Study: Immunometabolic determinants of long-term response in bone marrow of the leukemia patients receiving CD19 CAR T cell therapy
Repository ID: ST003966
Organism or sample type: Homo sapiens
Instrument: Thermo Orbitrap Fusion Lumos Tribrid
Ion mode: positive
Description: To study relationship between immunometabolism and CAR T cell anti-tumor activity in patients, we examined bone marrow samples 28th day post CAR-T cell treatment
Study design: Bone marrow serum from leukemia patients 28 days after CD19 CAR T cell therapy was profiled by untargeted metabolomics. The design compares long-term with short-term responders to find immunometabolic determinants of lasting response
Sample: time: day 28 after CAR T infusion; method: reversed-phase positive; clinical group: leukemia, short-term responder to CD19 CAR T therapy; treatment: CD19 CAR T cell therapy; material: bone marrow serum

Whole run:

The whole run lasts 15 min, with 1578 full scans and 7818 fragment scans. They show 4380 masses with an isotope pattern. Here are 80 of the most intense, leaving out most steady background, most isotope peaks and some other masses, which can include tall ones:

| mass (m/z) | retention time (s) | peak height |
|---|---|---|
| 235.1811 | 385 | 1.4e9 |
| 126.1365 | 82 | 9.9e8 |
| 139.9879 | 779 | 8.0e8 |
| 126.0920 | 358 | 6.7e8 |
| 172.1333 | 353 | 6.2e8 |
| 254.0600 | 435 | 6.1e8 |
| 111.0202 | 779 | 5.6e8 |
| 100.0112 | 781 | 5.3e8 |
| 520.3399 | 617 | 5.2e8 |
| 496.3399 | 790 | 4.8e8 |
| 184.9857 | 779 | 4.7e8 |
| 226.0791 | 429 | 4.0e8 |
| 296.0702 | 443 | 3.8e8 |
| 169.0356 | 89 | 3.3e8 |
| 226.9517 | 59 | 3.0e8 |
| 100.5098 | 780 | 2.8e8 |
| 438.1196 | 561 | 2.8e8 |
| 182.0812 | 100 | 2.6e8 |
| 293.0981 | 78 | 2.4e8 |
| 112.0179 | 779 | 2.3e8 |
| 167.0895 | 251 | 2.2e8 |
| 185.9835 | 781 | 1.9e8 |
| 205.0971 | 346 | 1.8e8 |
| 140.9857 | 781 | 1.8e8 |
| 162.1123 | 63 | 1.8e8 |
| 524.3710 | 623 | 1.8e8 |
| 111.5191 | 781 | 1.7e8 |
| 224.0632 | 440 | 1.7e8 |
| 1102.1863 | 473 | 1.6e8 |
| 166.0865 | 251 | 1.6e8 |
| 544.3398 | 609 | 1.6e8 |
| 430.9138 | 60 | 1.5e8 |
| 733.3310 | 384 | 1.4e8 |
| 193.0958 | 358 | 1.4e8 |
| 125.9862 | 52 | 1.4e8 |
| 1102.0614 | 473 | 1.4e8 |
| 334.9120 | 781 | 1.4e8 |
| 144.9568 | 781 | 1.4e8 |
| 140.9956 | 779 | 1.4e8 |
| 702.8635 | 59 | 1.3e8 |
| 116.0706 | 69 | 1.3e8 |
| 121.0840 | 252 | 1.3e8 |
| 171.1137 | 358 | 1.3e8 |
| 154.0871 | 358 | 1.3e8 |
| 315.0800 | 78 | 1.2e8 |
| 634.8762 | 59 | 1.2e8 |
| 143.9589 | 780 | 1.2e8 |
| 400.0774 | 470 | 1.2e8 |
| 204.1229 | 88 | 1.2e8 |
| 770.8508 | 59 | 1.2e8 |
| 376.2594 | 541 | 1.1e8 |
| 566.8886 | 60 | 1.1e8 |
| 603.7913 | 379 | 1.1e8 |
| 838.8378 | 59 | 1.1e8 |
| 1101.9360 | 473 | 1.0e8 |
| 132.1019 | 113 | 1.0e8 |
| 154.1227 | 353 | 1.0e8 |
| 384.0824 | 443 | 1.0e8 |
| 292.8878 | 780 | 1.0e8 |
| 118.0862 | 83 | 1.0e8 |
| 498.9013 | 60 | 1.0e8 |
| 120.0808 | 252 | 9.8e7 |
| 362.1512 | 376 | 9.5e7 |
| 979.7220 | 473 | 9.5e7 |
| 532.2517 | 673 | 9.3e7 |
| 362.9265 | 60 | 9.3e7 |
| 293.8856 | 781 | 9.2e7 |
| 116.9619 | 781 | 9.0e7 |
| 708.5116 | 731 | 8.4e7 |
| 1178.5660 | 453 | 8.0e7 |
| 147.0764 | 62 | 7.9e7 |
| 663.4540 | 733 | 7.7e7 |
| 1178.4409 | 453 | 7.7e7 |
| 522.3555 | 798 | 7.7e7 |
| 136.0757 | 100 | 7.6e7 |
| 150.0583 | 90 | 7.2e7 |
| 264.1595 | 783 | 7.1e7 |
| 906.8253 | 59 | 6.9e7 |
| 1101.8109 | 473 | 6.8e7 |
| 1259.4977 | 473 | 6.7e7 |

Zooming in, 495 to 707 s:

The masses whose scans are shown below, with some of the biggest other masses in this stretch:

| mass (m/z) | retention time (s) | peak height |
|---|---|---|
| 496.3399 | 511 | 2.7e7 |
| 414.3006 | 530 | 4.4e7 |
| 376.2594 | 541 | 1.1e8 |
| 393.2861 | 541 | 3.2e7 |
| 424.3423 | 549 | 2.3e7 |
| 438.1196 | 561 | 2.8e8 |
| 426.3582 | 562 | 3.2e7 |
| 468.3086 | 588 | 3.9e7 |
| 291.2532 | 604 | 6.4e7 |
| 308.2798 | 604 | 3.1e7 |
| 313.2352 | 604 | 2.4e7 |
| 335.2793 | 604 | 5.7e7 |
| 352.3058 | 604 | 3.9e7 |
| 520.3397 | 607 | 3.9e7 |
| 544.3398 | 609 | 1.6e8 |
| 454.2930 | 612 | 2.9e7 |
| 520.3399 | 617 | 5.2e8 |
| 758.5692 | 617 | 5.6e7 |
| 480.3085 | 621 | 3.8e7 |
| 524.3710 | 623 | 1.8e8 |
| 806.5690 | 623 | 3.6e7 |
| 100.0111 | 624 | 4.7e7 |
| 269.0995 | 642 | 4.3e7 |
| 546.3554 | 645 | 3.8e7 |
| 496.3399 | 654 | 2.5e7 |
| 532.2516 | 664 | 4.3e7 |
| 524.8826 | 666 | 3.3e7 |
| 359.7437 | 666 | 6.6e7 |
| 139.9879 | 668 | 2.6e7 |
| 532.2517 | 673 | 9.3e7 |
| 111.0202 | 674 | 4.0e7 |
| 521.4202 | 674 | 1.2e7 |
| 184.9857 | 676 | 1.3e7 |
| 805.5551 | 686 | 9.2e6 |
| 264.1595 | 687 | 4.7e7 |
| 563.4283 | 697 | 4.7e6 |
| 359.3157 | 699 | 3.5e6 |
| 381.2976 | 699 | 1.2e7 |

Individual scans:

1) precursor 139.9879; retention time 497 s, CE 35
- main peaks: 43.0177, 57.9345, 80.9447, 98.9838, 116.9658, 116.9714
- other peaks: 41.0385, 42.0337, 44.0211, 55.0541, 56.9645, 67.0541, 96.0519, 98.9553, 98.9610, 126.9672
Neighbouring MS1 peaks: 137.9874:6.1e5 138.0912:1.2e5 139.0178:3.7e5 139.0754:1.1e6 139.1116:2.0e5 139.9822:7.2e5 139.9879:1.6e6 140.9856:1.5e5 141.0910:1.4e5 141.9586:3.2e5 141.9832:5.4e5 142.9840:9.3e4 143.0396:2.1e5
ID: Likely inorganic or metal-containing ion. Estimated probability 0.80.

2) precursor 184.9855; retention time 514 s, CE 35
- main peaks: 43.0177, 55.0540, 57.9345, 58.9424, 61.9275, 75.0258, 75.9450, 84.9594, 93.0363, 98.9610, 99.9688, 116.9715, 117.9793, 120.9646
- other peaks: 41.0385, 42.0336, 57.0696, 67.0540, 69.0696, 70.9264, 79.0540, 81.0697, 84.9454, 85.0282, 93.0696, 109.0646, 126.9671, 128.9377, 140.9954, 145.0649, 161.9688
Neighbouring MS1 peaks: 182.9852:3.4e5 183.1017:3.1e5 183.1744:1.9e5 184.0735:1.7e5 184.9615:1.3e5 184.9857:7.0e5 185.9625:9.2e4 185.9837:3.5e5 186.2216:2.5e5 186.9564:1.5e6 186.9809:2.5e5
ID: Likely inorganic or metal-containing ion. Estimated probability 0.80.

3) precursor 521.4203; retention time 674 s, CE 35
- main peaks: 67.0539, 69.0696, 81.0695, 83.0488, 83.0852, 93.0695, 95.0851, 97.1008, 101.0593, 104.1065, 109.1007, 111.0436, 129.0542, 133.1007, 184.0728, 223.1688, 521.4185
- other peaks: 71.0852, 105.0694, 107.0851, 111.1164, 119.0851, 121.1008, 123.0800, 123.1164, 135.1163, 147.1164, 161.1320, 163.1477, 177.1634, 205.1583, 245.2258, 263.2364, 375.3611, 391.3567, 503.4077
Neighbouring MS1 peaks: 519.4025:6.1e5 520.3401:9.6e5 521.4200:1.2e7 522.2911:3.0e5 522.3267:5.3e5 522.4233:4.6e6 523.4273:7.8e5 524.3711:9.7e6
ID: C32H57O5+ fits the precursor's mass; [M+H]+ of C32H56O5. Structure not assigned.
Peak assignments: 67.0539 = C5H7+; 69.0696 = C5H9+; 71.0852 = C5H11+; 81.0695 = C6H9+; 83.0488 = C5H7O+; 83.0852 = C6H11+; 93.0695 = C7H9+; 95.0851 = C7H11+; 97.1008 = C7H13+; 101.0593 = C5H9O2+; 105.0694 = C8H9+; 107.0851 = C8H11+; 109.1007 = C8H13+; 111.0436 = C6H7O2+; 111.1164 = C8H15+; 119.0851 = C9H11+; 121.1008 = C9H13+; 123.0800 = C8H11O+; 123.1164 = C9H15+; 129.0542 = C6H9O3+; 133.1007 = C10H13+; 135.1163 = C10H15+; 147.1164 = C11H15+; 161.1320 = C12H17+; 163.1477 = C12H19+; 177.1634 = C13H21+; 205.1583 = C14H21O+; 223.1688 = C14H23O2+; 245.2258 = C18H29+; 263.2364 = C18H31O+; 375.3611 = C26H47O+; 391.3567 = C26H47O2+; 503.4077 = C32H55O4+ (H2O lost); 521.4185 = precursor

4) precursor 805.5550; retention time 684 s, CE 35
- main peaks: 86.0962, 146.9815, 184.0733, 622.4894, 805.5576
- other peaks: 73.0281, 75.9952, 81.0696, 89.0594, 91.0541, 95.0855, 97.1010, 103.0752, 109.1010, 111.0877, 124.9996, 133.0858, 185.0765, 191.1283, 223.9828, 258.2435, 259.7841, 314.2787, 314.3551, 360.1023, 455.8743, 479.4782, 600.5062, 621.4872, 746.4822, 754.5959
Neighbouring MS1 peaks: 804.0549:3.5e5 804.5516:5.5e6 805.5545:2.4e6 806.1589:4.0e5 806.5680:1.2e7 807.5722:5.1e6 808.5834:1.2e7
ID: Likely the lipid PC 38:7 (C46H78NO8P, [M+H]+). What was isolated is the M+1 isotope of that ion. Estimated probability 0.84.

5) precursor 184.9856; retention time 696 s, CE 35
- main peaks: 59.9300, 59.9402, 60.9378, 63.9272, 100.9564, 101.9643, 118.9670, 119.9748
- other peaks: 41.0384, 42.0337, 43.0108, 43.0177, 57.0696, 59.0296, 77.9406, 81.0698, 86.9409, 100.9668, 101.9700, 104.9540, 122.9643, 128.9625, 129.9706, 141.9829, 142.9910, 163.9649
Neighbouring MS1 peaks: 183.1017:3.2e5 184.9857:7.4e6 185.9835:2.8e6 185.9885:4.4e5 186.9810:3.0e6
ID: Likely inorganic or metal-containing ion. Estimated probability 0.80.

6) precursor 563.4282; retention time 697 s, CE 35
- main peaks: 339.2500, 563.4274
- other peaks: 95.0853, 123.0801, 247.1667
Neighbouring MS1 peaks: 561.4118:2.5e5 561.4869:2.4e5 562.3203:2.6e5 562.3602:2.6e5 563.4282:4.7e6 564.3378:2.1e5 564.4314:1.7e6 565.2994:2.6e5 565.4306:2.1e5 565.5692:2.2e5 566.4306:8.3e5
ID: Ion formula probably C32H60NaO6+. Estimated probability 0.60.
Peak assignments: 339.2500 = C18H36NaO4+; 563.4274 = precursor

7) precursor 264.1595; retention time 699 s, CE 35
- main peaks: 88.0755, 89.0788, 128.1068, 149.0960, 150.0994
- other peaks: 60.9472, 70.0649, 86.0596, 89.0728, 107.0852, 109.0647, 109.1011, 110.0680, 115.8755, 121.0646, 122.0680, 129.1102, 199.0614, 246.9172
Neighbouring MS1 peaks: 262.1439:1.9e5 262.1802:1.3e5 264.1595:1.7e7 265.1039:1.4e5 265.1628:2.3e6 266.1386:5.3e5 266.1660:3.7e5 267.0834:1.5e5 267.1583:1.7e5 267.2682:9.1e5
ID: Likely formula C15H21NO3 ([M+H]+, ion C15H22NO3+). Estimated probability 0.96.
Ranked candidates for C15H21NO3 [M+H]+: 1-(4-methoxyphenyl)-2-methyl-2-morpholin-4-ylpropan-1-one, COc1ccc(C(=O)C(C)(C)N2CCOCC2)cc1, p=0.27; 1-(3-methoxyphenyl)-2-methyl-2-morpholin-4-ylpropan-1-one, COc1cccc(C(=O)C(C)(C)N2CCOCC2)c1, p=0.05; 2-(4-methoxyphenyl)-2-methyl-1-morpholin-4-ylpropan-1-one, COc1ccc(C(C)(C)C(=O)N2CCOCC2)cc1, p=0.04; something else, p=0.64
Peak assignments: 70.0649 = C4H8N+; 88.0755 = C4H10NO+; 109.0647 = C7H9O+; 121.0646 = C8H9O+; 128.1068 = C7H14NO+; 149.0960 = C10H13O+

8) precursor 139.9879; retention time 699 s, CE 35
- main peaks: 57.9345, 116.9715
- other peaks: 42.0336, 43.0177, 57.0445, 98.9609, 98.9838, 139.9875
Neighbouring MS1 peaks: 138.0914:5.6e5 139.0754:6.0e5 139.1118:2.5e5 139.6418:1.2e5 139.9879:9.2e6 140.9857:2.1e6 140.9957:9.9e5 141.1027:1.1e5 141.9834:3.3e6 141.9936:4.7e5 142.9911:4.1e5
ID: Likely inorganic or metal-containing ion. Estimated probability 0.80.

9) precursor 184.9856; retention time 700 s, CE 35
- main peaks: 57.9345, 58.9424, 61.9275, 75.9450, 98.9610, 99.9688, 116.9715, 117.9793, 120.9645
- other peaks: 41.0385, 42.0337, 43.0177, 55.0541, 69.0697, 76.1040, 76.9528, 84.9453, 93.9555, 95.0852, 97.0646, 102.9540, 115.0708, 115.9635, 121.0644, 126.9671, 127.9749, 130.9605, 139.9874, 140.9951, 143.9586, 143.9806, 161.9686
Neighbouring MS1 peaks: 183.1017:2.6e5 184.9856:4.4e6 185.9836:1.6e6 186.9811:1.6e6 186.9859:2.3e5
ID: Likely inorganic or metal-containing ion. Estimated probability 0.80.

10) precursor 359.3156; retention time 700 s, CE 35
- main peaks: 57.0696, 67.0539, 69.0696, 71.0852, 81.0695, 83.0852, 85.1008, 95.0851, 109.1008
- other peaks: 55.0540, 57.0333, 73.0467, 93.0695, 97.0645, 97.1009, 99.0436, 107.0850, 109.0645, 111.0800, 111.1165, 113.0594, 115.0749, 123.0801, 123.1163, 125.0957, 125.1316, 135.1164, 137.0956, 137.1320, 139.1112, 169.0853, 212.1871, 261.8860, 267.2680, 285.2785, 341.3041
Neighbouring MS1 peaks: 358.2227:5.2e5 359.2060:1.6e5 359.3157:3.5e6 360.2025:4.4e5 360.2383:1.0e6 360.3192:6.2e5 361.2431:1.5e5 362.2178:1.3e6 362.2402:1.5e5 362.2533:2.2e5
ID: C21H42O4, seen as [M+H]+: MG 18:0. The spectrum gives chain length, not branching or attachment site. Compound class: monoacylglycerol.
Peak assignments: 55.0540 = C4H7+; 57.0333 = C3H5O+; 57.0696 = C4H9+; 67.0539 = C5H7+; 69.0696 = C5H9+; 71.0852 = C5H11+; 81.0695 = C6H9+; 83.0852 = C6H11+; 85.1008 = C6H13+; 93.0695 = C7H9+; 95.0851 = C7H11+; 97.1009 = C7H13+; 107.0850 = C8H11+; 109.1008 = C8H13+; 111.1165 = C8H15+; 123.1163 = C9H15+; 135.1164 = C10H15+; 137.1320 = C10H17+; 341.3041 = C21H41O3+ (H2O lost)

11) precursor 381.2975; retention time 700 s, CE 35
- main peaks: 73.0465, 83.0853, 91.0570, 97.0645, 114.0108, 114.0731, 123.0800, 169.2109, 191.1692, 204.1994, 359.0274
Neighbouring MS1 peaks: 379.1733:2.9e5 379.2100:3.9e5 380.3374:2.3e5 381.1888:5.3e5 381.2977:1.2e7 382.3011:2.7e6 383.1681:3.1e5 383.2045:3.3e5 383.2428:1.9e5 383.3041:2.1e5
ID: Appears at about the same time as scan 10, and the two masses fit one molecule, C21H42O4, as [M+H]+ there and [M+Na]+ here. The ion is then C21H42NaO4+.

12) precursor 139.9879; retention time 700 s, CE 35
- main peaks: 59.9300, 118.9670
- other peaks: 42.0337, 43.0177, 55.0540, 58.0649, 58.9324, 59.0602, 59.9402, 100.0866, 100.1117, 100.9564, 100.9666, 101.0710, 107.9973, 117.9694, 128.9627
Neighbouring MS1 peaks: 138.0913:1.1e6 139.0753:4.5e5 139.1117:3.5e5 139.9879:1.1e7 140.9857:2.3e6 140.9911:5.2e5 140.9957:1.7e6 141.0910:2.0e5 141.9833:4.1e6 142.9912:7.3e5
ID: Likely inorganic or metal-containing ion. Estimated probability 0.80.

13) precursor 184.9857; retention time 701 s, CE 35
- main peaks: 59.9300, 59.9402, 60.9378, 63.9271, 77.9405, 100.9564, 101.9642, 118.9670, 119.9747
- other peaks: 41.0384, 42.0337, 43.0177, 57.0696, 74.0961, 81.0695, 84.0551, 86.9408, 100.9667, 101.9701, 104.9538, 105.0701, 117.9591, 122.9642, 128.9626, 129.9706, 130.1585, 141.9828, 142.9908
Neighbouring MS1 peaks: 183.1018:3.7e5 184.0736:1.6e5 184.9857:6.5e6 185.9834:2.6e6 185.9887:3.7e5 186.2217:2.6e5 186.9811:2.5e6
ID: Likely inorganic or metal-containing ion. Estimated probability 0.80.

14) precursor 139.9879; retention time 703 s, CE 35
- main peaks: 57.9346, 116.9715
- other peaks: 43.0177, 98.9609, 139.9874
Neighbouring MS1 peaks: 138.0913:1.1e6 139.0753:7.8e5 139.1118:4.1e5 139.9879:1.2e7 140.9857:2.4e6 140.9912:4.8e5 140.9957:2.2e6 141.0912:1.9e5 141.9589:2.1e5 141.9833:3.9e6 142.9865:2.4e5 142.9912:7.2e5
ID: Likely inorganic or metal-containing ion. Estimated probability 0.80.

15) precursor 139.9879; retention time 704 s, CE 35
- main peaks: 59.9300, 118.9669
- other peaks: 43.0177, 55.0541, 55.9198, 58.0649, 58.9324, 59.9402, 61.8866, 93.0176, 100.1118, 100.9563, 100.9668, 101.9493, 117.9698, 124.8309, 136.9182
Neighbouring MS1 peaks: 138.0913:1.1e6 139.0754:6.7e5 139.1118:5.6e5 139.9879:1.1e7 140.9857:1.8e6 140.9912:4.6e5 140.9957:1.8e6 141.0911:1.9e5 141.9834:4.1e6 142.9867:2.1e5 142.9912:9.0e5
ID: Likely inorganic or metal-containing ion. Estimated probability 0.80.

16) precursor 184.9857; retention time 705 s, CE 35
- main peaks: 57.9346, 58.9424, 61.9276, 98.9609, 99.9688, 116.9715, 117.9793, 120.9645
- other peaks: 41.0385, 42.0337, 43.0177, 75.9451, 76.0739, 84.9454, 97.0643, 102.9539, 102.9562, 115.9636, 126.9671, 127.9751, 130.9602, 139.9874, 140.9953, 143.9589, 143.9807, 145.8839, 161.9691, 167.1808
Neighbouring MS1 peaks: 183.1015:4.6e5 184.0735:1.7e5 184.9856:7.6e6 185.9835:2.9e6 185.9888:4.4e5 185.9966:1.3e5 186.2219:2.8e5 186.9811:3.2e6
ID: Likely inorganic or metal-containing ion. Estimated probability 0.80.

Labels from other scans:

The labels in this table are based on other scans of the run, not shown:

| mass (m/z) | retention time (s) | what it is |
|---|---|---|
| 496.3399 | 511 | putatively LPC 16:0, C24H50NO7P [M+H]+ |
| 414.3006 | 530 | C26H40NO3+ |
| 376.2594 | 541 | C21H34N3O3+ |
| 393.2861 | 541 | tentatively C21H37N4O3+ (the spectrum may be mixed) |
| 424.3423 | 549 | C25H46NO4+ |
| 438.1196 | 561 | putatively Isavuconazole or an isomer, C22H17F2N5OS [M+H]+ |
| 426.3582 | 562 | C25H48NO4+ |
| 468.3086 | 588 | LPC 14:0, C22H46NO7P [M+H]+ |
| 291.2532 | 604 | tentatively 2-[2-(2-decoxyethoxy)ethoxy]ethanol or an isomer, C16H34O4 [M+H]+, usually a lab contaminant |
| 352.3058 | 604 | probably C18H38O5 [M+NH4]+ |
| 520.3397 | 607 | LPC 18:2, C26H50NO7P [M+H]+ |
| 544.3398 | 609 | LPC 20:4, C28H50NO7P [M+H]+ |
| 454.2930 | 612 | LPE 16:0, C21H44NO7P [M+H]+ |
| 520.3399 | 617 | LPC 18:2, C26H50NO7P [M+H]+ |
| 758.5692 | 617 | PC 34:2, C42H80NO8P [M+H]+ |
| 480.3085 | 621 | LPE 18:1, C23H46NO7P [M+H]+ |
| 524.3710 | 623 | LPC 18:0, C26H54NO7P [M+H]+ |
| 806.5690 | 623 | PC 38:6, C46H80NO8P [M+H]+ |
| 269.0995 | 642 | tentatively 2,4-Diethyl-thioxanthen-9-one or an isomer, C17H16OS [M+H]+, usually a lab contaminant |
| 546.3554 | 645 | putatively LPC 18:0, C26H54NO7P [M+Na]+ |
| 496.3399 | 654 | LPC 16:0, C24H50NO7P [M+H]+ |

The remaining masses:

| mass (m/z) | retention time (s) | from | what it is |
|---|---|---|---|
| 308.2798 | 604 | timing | probably [M+NH4]+ of the molecule that gives 291.2532 (tentatively 2-[2-(2-decoxyethoxy)ethoxy]ethanol or an isomer), usually a lab contaminant |
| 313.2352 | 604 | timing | probably [M+Na]+ of the molecule that gives 291.2532 (tentatively 2-[2-(2-decoxyethoxy)ethoxy]ethanol or an isomer), usually a lab contaminant |
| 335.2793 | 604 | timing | probably [M+H]+ of the molecule that gives 352.3058 (C18H38O5) |
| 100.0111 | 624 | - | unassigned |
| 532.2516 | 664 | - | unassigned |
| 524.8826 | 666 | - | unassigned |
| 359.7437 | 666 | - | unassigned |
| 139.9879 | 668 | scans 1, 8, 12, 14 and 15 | probably an inorganic or metal-containing ion |
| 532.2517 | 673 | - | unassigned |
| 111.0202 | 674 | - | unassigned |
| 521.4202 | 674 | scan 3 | probably C32H56O5 [M+H]+ |
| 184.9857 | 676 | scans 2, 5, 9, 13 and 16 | probably an inorganic or metal-containing ion |
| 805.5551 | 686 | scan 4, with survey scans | probably an isotope peak of 804.5513 |
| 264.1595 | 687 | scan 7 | probably C15H21NO3 [M+H]+ |
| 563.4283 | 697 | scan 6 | tentatively C32H60NaO6+ |
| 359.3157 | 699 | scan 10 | putatively MG 18:0, C21H42O4 [M+H]+ |
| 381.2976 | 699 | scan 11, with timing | probably [M+Na]+ of the molecule that gives 359.3157 (putatively MG 18:0) |

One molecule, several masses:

- At 604 s, 3 masses probably come from one molecule, tentatively 2-[2-(2-decoxyethoxy)ethoxy]ethanol or an isomer (C16H34O4), usually a lab contaminant: 291.2532 [M+H]+, 313.2352 [M+Na]+ and 308.2798 [M+NH4]+.
- At 604 s, 2 masses probably come from one molecule, C18H38O5: 352.3058 [M+NH4]+ and 335.2793 [M+H]+.
- At 699 s, 2 masses probably come from one molecule, putatively MG 18:0 (C21H42O4): 359.3157 [M+H]+ and 381.2976 [M+Na]+.